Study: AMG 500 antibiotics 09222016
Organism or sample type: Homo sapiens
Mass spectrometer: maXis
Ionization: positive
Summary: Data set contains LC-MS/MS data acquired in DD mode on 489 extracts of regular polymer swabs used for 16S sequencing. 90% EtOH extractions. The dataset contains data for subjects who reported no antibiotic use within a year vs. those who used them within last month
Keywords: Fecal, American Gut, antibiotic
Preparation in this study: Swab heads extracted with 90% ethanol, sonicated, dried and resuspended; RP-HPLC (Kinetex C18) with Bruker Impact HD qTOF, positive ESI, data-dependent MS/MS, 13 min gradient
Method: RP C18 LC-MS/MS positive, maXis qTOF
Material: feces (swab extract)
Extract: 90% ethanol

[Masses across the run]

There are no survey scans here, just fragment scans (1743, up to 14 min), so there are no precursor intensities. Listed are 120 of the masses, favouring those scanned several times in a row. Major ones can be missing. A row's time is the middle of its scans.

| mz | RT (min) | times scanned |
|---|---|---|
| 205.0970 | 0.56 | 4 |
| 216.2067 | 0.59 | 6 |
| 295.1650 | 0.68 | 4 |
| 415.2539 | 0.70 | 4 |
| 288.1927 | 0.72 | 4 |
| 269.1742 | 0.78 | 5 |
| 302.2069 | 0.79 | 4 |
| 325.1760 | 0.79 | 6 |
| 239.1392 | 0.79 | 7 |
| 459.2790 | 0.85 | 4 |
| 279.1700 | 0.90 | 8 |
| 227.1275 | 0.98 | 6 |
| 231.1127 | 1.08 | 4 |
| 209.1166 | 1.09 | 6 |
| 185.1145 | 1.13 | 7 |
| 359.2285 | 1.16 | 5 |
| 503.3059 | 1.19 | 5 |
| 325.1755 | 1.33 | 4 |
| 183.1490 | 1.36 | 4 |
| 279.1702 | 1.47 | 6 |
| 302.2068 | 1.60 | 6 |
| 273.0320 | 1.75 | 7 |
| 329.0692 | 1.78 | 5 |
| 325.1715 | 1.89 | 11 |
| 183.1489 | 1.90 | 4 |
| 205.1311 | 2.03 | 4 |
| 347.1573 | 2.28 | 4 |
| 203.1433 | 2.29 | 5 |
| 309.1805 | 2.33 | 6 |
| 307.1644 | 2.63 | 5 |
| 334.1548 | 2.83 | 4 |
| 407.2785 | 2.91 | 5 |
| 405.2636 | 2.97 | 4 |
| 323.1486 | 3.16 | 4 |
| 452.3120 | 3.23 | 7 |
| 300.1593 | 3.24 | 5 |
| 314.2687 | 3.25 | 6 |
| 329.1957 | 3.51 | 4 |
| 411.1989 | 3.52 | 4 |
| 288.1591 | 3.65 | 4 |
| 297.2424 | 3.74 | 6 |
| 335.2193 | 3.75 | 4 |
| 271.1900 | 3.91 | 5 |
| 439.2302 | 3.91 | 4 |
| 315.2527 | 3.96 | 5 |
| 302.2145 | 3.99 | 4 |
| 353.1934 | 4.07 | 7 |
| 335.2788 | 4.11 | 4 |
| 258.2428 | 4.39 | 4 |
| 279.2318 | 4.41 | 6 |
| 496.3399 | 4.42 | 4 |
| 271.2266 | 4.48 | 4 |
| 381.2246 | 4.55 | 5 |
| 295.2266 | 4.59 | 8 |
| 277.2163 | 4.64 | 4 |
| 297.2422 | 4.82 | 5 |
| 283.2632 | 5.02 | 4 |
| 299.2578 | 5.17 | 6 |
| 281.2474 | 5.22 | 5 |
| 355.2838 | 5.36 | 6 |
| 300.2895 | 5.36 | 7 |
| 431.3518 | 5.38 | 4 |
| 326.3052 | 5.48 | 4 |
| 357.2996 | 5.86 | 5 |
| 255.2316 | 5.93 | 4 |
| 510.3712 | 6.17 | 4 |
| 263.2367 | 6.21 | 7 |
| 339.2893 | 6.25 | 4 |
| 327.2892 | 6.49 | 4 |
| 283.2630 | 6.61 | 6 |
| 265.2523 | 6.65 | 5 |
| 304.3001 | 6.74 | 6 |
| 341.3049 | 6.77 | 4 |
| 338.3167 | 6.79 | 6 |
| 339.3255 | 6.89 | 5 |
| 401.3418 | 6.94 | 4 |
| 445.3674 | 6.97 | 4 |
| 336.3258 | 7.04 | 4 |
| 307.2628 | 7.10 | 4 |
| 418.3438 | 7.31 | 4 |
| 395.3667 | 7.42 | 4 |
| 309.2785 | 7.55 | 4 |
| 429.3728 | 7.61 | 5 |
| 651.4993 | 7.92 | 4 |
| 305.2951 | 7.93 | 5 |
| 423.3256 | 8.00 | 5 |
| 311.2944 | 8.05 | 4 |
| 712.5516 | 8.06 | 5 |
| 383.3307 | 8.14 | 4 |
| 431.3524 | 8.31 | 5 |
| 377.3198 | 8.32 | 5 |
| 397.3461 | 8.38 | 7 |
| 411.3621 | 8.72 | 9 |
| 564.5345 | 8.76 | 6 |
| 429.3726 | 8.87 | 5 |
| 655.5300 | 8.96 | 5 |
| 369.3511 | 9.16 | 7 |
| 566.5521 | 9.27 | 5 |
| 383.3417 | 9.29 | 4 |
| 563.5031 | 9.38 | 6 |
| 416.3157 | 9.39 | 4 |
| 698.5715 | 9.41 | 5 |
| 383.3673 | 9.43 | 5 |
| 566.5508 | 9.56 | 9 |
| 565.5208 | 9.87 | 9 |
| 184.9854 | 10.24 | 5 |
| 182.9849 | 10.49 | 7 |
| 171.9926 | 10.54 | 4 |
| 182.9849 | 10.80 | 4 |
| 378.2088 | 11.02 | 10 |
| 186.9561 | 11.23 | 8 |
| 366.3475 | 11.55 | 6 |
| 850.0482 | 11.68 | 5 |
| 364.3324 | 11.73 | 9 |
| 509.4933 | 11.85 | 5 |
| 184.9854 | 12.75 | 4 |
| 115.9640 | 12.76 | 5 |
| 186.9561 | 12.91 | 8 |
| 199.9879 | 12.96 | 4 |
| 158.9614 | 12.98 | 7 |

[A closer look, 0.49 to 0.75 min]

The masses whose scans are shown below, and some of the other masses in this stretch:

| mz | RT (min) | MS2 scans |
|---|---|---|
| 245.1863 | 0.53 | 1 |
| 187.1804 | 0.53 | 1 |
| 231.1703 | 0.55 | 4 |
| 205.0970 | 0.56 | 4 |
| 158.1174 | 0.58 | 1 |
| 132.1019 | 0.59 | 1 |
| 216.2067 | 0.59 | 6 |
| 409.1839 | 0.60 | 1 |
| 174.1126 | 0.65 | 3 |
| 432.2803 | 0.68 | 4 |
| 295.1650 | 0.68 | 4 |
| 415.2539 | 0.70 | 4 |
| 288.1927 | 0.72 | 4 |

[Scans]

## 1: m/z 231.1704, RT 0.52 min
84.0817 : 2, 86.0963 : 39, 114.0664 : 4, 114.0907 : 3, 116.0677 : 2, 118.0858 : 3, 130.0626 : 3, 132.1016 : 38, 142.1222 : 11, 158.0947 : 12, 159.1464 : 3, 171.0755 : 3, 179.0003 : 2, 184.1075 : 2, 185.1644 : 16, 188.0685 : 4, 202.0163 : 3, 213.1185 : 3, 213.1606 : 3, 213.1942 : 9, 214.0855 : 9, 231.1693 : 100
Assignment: C11H23N2O3+; most likely C11H22N2O3 as [M+H]+. No structure assigned. Likely class: Carboxylic acids and derivatives.
Peak assignments:
84.0817 C5H10N+ loss of C6H13NO3
86.0963 C5H12N+ loss of C6H11NO3
114.0907 C6H12NO+ loss of C5H11NO2
118.0858 C5H12NO2+ loss of C6H11NO
132.1016 C6H14NO2+ loss of C5H9NO
142.1222 C8H16NO+ loss of C3H7NO2
185.1644 C10H21N2O+ loss of CH2O2
213.1606 C11H21N2O2+ loss of H2O
231.1693 C11H23N2O3+ (precursor)

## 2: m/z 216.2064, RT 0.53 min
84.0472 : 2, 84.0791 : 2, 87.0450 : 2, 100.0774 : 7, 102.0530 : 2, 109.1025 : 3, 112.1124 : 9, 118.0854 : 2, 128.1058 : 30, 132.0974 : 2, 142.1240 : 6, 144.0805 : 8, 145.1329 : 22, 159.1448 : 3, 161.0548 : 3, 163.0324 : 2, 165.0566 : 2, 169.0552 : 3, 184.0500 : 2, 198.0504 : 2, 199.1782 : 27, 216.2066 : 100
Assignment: Ion formula probably C11H26N3O+.

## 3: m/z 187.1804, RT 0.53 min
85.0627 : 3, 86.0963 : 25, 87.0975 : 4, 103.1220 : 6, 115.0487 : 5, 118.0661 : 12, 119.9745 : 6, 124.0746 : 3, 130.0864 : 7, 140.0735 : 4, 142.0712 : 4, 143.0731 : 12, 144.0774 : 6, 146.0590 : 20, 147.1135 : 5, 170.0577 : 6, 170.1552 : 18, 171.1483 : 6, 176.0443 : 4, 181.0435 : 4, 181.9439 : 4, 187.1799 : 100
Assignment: C10H23N2O+; most likely C10H22N2O as [M+H]+. No structure assigned.

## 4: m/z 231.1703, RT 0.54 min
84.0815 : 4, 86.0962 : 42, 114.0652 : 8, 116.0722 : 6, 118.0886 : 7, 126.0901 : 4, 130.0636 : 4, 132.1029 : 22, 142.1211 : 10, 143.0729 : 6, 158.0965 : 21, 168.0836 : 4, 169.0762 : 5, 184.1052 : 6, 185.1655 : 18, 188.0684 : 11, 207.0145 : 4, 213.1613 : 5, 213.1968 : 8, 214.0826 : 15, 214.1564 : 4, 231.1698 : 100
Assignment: C11H23N2O3+; most likely C11H22N2O3 as [M+H]+. No structure assigned.

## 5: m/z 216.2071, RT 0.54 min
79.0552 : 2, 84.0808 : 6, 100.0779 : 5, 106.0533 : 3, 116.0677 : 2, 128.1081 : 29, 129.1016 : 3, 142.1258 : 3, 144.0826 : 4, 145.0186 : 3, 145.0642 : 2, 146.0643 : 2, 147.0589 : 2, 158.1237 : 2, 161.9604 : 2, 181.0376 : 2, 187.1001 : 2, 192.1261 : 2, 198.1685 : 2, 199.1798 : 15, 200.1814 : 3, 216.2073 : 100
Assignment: C11H26N3O+; most likely C11H25N3O as [M+H]+. No structure assigned.

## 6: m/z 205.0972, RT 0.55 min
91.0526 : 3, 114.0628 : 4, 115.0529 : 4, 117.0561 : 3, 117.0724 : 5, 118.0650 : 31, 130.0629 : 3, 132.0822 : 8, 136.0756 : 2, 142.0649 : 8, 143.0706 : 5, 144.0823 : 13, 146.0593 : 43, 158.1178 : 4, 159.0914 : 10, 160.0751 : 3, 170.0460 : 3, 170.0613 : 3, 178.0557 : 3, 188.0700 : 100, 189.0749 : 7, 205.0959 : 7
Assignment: Tryptophan, C11H12N2O2, [M+H]+, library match (level 2). SMILES NC(Cc1c[nH]c2ccccc12)C(=O)O. (Organoheterocyclic compounds > Indoles and derivatives).
Peak assignments:
118.0650 C8H8N+ from *c1c[nH]c2ccccc12
142.0649 C10H8N+ loss of CH5NO2
146.0593 C9H8NO+ loss of C2H5NO
159.0914 C10H11N2+ tryptophan immonium
160.0751 C10H10NO+ loss of CH3NO
188.0700 C11H10NO2+ loss of NH3
205.0959 C11H13N2O2+ (precursor)

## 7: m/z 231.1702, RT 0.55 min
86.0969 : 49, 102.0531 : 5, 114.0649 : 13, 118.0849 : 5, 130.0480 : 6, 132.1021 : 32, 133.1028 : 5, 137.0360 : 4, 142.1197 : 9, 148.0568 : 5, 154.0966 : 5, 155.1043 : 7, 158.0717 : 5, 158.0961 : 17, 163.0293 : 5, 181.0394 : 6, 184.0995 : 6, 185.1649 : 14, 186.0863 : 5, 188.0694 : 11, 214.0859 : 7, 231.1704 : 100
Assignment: C11H23N2O3+; most likely C11H22N2O3 as [M+H]+. No structure assigned.

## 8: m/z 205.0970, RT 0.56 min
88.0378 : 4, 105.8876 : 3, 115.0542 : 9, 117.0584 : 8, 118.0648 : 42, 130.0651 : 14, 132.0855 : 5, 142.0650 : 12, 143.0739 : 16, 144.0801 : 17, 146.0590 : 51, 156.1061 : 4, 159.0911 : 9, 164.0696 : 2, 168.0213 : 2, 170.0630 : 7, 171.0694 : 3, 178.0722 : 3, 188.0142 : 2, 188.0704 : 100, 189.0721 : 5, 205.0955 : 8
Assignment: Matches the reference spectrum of Tryptophan. Formula C11H12N2O2, ion [M+H]+, structure NC(Cc1c[nH]c2ccccc12)C(=O)O. Belongs to Organoheterocyclic compounds / Indoles and derivatives.
Peak assignments:
115.0542 C9H7+ loss of C2H6N2O2
118.0648 C8H8N+ from *c1c[nH]c2ccccc12
130.0651 C9H8N+ indolylmethyl (quinolinium)
142.0650 C10H8N+ loss of CH5NO2
143.0739 C10H9N+•
144.0801 C10H10N+ loss of CH3NO2
146.0590 C9H8NO+ loss of C2H5NO
159.0911 C10H11N2+ tryptophan immonium
188.0704 C11H10NO2+ loss of NH3
205.0955 C11H13N2O2+ (precursor)

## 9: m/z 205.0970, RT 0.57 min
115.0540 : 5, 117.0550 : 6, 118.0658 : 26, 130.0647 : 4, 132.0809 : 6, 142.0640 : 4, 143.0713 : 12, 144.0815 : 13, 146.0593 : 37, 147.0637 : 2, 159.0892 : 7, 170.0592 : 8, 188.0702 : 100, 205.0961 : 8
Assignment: C11H12N2O2, seen as [M+H]+. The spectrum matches Tryptophan, C(=O)(O)C(N)Cc1c[nH]c2ccccc12 (MSI level 2). Belongs to Indoles and derivatives.
Peak assignments:
115.0540 C9H7+ loss of C2H6N2O2
118.0658 C8H8N+ from *c1c[nH]c2ccccc12
130.0647 C9H8N+ indolylmethyl (quinolinium)
132.0809 C9H10N+ from *Cc1c[nH]c2ccccc12
144.0815 C10H10N+ loss of CH3NO2
146.0593 C9H8NO+ loss of C2H5NO
170.0592 C11H8NO+ loss of H2O + NH3
188.0702 C11H10NO2+ loss of NH3
205.0961 C11H13N2O2+ (precursor)

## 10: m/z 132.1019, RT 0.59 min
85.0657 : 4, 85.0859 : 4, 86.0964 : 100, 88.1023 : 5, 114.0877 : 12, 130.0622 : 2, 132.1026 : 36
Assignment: C6H14NO2+; most likely C6H13NO2 as [M+H]+. No structure assigned.
Structure candidates for C6H13NO2 [M+H]+, most likely first:
Isoleucine, CCC(C)C(N)C(=O)O 15%
Leucine, CC(C)CC(N)C(=O)O 4%
other 81%
Peak assignments:
86.0964 C5H12N+ loss of CH2O2
132.1026 C6H14NO2+ (precursor)

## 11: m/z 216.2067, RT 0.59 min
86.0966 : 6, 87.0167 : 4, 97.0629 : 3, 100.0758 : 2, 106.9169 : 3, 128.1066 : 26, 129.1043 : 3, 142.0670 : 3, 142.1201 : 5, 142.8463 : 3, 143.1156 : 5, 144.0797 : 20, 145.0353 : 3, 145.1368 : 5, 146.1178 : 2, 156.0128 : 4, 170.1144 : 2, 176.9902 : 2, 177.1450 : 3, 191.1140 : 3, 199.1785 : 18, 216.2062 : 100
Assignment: Ion formula probably C11H26N3O+.

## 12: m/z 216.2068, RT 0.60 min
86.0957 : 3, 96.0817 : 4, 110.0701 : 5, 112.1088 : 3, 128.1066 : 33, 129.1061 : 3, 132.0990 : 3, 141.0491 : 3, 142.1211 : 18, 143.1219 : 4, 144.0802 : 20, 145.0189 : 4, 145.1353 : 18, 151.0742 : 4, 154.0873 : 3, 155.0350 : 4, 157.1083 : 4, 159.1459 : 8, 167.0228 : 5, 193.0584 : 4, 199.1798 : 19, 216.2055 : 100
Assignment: C11H26N3O+; most likely C11H25N3O as [M+H]+. No structure assigned.

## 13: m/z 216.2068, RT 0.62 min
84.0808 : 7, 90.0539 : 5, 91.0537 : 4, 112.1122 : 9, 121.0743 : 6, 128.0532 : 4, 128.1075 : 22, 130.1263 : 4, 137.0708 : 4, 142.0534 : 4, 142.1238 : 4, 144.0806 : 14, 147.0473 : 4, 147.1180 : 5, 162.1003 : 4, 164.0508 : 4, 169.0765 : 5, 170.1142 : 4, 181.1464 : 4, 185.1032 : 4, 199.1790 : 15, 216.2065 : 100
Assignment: C11H26N3O+; most likely C11H25N3O as [M+H]+. No structure assigned.

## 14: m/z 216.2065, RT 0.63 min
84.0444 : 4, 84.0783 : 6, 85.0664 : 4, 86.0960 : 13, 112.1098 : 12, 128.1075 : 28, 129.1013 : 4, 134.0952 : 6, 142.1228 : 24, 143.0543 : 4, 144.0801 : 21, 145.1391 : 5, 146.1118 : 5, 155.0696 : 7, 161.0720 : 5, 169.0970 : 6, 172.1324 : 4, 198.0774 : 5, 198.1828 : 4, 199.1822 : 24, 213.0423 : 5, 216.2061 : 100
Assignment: C11H26N3O+; most likely C11H25N3O as [M+H]+. No structure assigned.

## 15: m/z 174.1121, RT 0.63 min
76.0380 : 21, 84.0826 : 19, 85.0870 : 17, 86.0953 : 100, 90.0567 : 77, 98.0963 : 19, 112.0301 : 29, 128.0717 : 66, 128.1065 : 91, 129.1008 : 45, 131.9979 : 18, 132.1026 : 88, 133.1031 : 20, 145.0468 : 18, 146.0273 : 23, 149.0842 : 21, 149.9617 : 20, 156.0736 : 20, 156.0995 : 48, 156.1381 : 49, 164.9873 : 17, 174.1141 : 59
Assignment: C8H16NO3+; most likely C8H15NO3 as [M+H]+. No structure assigned.

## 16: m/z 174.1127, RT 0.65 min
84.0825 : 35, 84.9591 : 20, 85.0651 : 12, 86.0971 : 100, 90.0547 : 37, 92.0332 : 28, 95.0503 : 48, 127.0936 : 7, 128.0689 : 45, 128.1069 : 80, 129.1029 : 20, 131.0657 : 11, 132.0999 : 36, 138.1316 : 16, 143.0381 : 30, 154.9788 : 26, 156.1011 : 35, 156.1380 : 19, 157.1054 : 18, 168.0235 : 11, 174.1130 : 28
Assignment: C8H16NO3+; most likely C8H15NO3 as [M+H]+. No structure assigned.

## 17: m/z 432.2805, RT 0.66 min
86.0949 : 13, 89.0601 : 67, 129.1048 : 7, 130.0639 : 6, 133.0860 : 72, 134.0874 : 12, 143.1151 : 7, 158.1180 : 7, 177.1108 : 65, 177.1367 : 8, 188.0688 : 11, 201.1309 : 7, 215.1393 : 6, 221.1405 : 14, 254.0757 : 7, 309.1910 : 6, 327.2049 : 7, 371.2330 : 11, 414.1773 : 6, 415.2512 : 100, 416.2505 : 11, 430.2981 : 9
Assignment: Ion formula probably C18H42NO10+. This scan alone may not settle the call.

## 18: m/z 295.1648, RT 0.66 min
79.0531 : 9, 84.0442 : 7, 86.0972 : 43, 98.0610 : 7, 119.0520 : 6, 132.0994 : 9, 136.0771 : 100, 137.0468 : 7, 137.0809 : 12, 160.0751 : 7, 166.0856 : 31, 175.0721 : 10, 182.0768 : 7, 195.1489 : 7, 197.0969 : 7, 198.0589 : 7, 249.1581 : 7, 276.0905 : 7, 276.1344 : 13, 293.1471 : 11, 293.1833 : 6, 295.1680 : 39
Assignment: Ion formula C15H23N2O4+; adduct and structure open.

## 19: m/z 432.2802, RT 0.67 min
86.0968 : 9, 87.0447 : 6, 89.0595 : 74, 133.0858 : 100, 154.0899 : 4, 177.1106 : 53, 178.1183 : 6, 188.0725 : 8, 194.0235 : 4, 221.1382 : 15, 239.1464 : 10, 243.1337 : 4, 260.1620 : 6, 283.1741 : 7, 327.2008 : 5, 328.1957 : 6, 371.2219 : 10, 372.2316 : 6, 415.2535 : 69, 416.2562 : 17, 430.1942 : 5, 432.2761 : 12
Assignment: Likely Nonaethylene glycol, OCCOCCOCCOCCOCCOCCOCCOCCOCCO (C18H38O10, [M+NH4]+). Likely class: Organooxygen compounds.
Structure candidates for C18H38O10 [M+NH4]+, most likely first:
Nonaethylene glycol, OCCOCCOCCOCCOCCOCCOCCOCCOCCO 83%
other 17%
Peak assignments:
87.0447 C4H7O2+
89.0595 C4H9O2+ from *CCOCCO
133.0858 C6H13O3+ from *CCOCCOCCO
221.1382 C10H21O5+ from *CCOCCOCCOCCOCCO
283.1741 C12H27O7+ from *OCCOCCOCCOCCOCCOCCO
327.2008 C14H31O8+ from *OCCOCCOCCOCCOCCOCCOCCO
328.1957 C13H30NO8+ loss of C5H12O2
415.2535 C18H39O10+ loss of NH3
432.2761 C18H42NO10+ (precursor)

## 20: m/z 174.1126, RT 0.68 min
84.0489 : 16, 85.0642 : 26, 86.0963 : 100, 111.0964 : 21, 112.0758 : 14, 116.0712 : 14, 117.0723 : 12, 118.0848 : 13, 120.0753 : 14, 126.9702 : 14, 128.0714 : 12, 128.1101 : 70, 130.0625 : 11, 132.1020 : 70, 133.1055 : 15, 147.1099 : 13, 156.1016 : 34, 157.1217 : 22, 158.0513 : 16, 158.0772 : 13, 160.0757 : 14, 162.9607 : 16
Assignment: C8H16NO3+; most likely C8H15NO3 as [M+H]+. No structure assigned. Likely class: Carboxylic acids and derivatives.
Structure candidates for C8H15NO3 [M+H]+, most likely first:
N-Acetyl-allo-isoleucine, CCC(C)C(NC(C)=O)C(=O)O 11%
N-acetyl-l-leucine, CC(=O)NC(CC(C)C)C(=O)O 9%
N-acetyl-d-norleucine, CCCCC(NC(C)=O)C(=O)O 5%
other 75%
Peak assignments:
85.0642 C5H9O+ loss of C3H7NO2
86.0963 C5H12N+ loss of C3H4O3
112.0758 C6H10NO+ loss of C2H6O2
116.0712 C5H10NO2+ loss of C3H6O
128.0714 C6H10NO2+ loss of C2H6O
132.1020 C6H14NO2+ loss of C2H2O
156.1016 C8H14NO2+ loss of H2O

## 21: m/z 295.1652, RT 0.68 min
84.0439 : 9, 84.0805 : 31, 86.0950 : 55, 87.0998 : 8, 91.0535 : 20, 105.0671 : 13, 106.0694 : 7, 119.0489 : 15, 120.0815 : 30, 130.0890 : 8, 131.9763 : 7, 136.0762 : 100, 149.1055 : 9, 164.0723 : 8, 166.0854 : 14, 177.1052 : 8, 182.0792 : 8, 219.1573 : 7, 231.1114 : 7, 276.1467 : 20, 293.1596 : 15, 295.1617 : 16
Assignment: Tentatively H-Tyr-Leu-OH, CC(C)CC(NC(=O)C(N)Cc1ccc(O)cc1)C(=O)O or a related isomer (C15H22N2O4, [M+H]+). Likely class: Carboxylic acids and derivatives.
Structure candidates for C15H22N2O4 [M+H]+, most likely first:
H-Tyr-Leu-OH, CC(C)CC(NC(=O)C(N)Cc1ccc(O)cc1)C(=O)O 7%
H-Leu-Tyr-OH, CC(C)CC(N)C(=O)NC(Cc1ccc(O)cc1)C(=O)O 5%
other 88%
Peak assignments:
84.0439 C4H6NO+
84.0805 C5H10N+
91.0535 C7H7+
119.0489 C8H7O+ loss of C7H16N2O3
120.0815 C8H10N+ loss of C7H13NO4
136.0762 C8H10NO+ loss of C7H13NO3
166.0854 C9H12NO2+ loss of C6H11NO2
276.1467 C15H20N2O3+•
295.1617 C15H23N2O4+ (precursor)

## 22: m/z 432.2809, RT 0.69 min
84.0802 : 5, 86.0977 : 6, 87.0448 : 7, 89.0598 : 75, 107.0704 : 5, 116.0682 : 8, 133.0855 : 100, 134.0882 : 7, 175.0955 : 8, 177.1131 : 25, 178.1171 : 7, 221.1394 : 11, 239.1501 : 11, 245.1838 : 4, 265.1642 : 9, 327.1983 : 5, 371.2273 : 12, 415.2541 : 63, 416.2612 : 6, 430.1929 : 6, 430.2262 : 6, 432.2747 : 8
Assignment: Ion formula probably C18H42NO10+. This ion alone may not settle the call.
Peak assignments:
87.0448 C4H7O2+
89.0598 C4H9O2+
107.0704 C4H11O3+
133.0855 C6H13O3+
175.0955 C8H15O4+
371.2273 C16H35O9+ loss of C2H7NO
415.2541 C18H39O10+ loss of NH3

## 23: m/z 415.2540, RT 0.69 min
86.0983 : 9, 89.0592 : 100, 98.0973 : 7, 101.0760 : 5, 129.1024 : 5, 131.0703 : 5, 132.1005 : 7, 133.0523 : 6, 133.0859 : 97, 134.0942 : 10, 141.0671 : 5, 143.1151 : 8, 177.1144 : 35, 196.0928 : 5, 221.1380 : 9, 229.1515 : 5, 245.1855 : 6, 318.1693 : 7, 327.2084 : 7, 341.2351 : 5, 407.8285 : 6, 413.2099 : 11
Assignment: Elutes with scan 19, and together they fit one molecule, C18H38O10, as [M+NH4]+ there and [M+H]+ here. Likely Nonaethylene glycol, OCCOCCOCCOCCOCCOCCOCCOCCOCCO (C18H38O10, [M+H]+). This scan alone may not settle the call.
Structure candidates for C18H38O10 [M+H]+, most likely first:
Nonaethylene glycol, OCCOCCOCCOCCOCCOCCOCCOCCOCCO 76%
other 24%
Peak assignments:
89.0592 C4H9O2+ from *CCOCCO
131.0703 C6H11O3+
133.0859 C6H13O3+ from *CCOCCOCCO
221.1380 C10H21O5+ from *CCOCCOCCOCCOCCO

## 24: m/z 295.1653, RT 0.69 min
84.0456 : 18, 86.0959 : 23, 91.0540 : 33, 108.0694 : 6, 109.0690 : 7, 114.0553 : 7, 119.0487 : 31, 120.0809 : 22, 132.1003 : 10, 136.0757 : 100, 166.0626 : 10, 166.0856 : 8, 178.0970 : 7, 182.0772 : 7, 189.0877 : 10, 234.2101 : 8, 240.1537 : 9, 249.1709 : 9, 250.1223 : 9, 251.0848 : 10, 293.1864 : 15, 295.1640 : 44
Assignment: Tentatively H-Tyr-Leu-OH, CC(C)CC(NC(=O)C(N)Cc1ccc(O)cc1)C(=O)O or a related isomer (C15H22N2O4, [M+H]+). Likely class: Carboxylic acids and derivatives.
Structure candidates for C15H22N2O4 [M+H]+, most likely first:
H-Tyr-Leu-OH, CC(C)CC(NC(=O)C(N)Cc1ccc(O)cc1)C(=O)O 9%
H-Leu-Tyr-OH, CC(C)CC(N)C(=O)NC(Cc1ccc(O)cc1)C(=O)O 7%
H-Tyr-Ile-OH, CCC(C)C(NC(=O)C(N)Cc1ccc(O)cc1)C(=O)O 3%
other 81%
Peak assignments:
86.0959 C5H12N+
91.0540 C7H7+
114.0553 C5H8NO2+ loss of C10H15NO2
119.0487 C8H7O+ loss of C7H16N2O3
120.0809 C8H10N+ loss of C7H13NO4
136.0757 C8H10NO+ loss of C7H13NO3
166.0856 C9H12NO2+ loss of C6H11NO2
189.0877 C7H13N2O4+ loss of C8H10
295.1640 C15H23N2O4+ (precursor)

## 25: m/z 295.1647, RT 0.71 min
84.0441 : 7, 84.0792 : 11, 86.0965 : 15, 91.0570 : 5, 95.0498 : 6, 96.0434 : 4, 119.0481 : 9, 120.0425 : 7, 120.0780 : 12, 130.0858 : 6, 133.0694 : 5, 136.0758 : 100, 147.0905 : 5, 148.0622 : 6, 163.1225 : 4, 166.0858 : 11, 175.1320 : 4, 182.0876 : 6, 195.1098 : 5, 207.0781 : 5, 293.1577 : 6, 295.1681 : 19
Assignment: [M+H]+ of C15H22N2O4; probably H-Tyr-Leu-OH, CC(C)CC(NC(=O)C(N)Cc1ccc(O)cc1)C(=O)O or a near isomer. Likely class: Carboxylic acids and derivatives.
Structure candidates for C15H22N2O4 [M+H]+, most likely first:
H-Tyr-Leu-OH, CC(C)CC(NC(=O)C(N)Cc1ccc(O)cc1)C(=O)O 23%
H-Tyr-Ile-OH, CCC(C)C(NC(=O)C(N)Cc1ccc(O)cc1)C(=O)O 5%
H-Leu-Tyr-OH, CC(C)CC(N)C(=O)NC(Cc1ccc(O)cc1)C(=O)O 3%
other 69%
Peak assignments:
84.0441 C4H6NO+
86.0965 C5H12N+
95.0498 C6H7O+
96.0434 C5H6NO+ loss of C10H17NO3
119.0481 C8H7O+ loss of C7H16N2O3
130.0858 C6H12NO2+ loss of C9H11NO2
136.0758 C8H10NO+ loss of C7H13NO3
163.1225 C10H15N2+ loss of C5H8O4
166.0858 C9H12NO2+ loss of C6H11NO2
175.1320 C9H19O3+ loss of C6H4N2O
295.1681 C15H23N2O4+ (precursor)

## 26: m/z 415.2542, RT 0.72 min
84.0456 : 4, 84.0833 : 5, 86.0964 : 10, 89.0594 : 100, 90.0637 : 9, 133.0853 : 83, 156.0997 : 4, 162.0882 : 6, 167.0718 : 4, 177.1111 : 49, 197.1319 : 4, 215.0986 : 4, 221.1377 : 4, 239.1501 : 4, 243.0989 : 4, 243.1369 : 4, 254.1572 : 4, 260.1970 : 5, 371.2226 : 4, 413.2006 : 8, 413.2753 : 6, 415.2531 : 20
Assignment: Appears at about the same time as scan 19, and together they fit one molecule, C18H38O10, as [M+NH4]+ there and [M+H]+ here. Tentatively Nonaethylene glycol, OCCOCCOCCOCCOCCOCCOCCOCCOCCO (C18H38O10, [M+H]+). Likely class: Organooxygen compounds.
Structure candidates for C18H38O10 [M+H]+, most likely first:
Nonaethylene glycol, OCCOCCOCCOCCOCCOCCOCCOCCOCCO 65%
other 35%
Peak assignments:
89.0594 C4H9O2+
133.0853 C6H13O3+
177.1111 C8H17O4+
221.1377 C10H21O5+ loss of C8H18O5
415.2531 C18H39O10+ (precursor)

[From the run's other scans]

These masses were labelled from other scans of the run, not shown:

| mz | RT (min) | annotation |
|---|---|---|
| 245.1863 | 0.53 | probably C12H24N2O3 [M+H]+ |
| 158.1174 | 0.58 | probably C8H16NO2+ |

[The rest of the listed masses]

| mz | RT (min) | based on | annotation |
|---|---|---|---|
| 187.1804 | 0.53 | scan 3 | probably C10H22N2O [M+H]+ |
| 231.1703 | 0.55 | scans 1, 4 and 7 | probably C11H22N2O3 [M+H]+ |
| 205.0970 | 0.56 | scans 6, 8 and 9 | putatively Tryptophan, C11H12N2O2 [M+H]+ |
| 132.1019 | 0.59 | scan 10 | probably C6H13NO2 [M+H]+ |
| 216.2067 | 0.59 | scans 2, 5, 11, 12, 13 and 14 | probably C11H25N3O [M+H]+ |
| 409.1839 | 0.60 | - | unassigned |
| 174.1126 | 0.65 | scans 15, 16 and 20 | probably C8H15NO3 [M+H]+ |
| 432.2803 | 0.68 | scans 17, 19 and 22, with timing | probably [M+NH4]+ of the molecule that gives 415.2539 (likely Nonaethylene glycol), usually a lab contaminant |
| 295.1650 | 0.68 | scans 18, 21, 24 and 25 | likely H-Tyr-Leu-OH or an isomer, C15H22N2O4 [M+H]+ |
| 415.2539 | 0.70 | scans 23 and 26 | likely Nonaethylene glycol, C18H38O10 [M+H]+, usually a lab contaminant |
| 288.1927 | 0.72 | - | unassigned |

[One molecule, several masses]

- At 0.70 min, 2 masses probably come from one molecule, likely Nonaethylene glycol (C18H38O10), usually a lab contaminant: 415.2539 [M+H]+ and 432.2803 [M+NH4]+.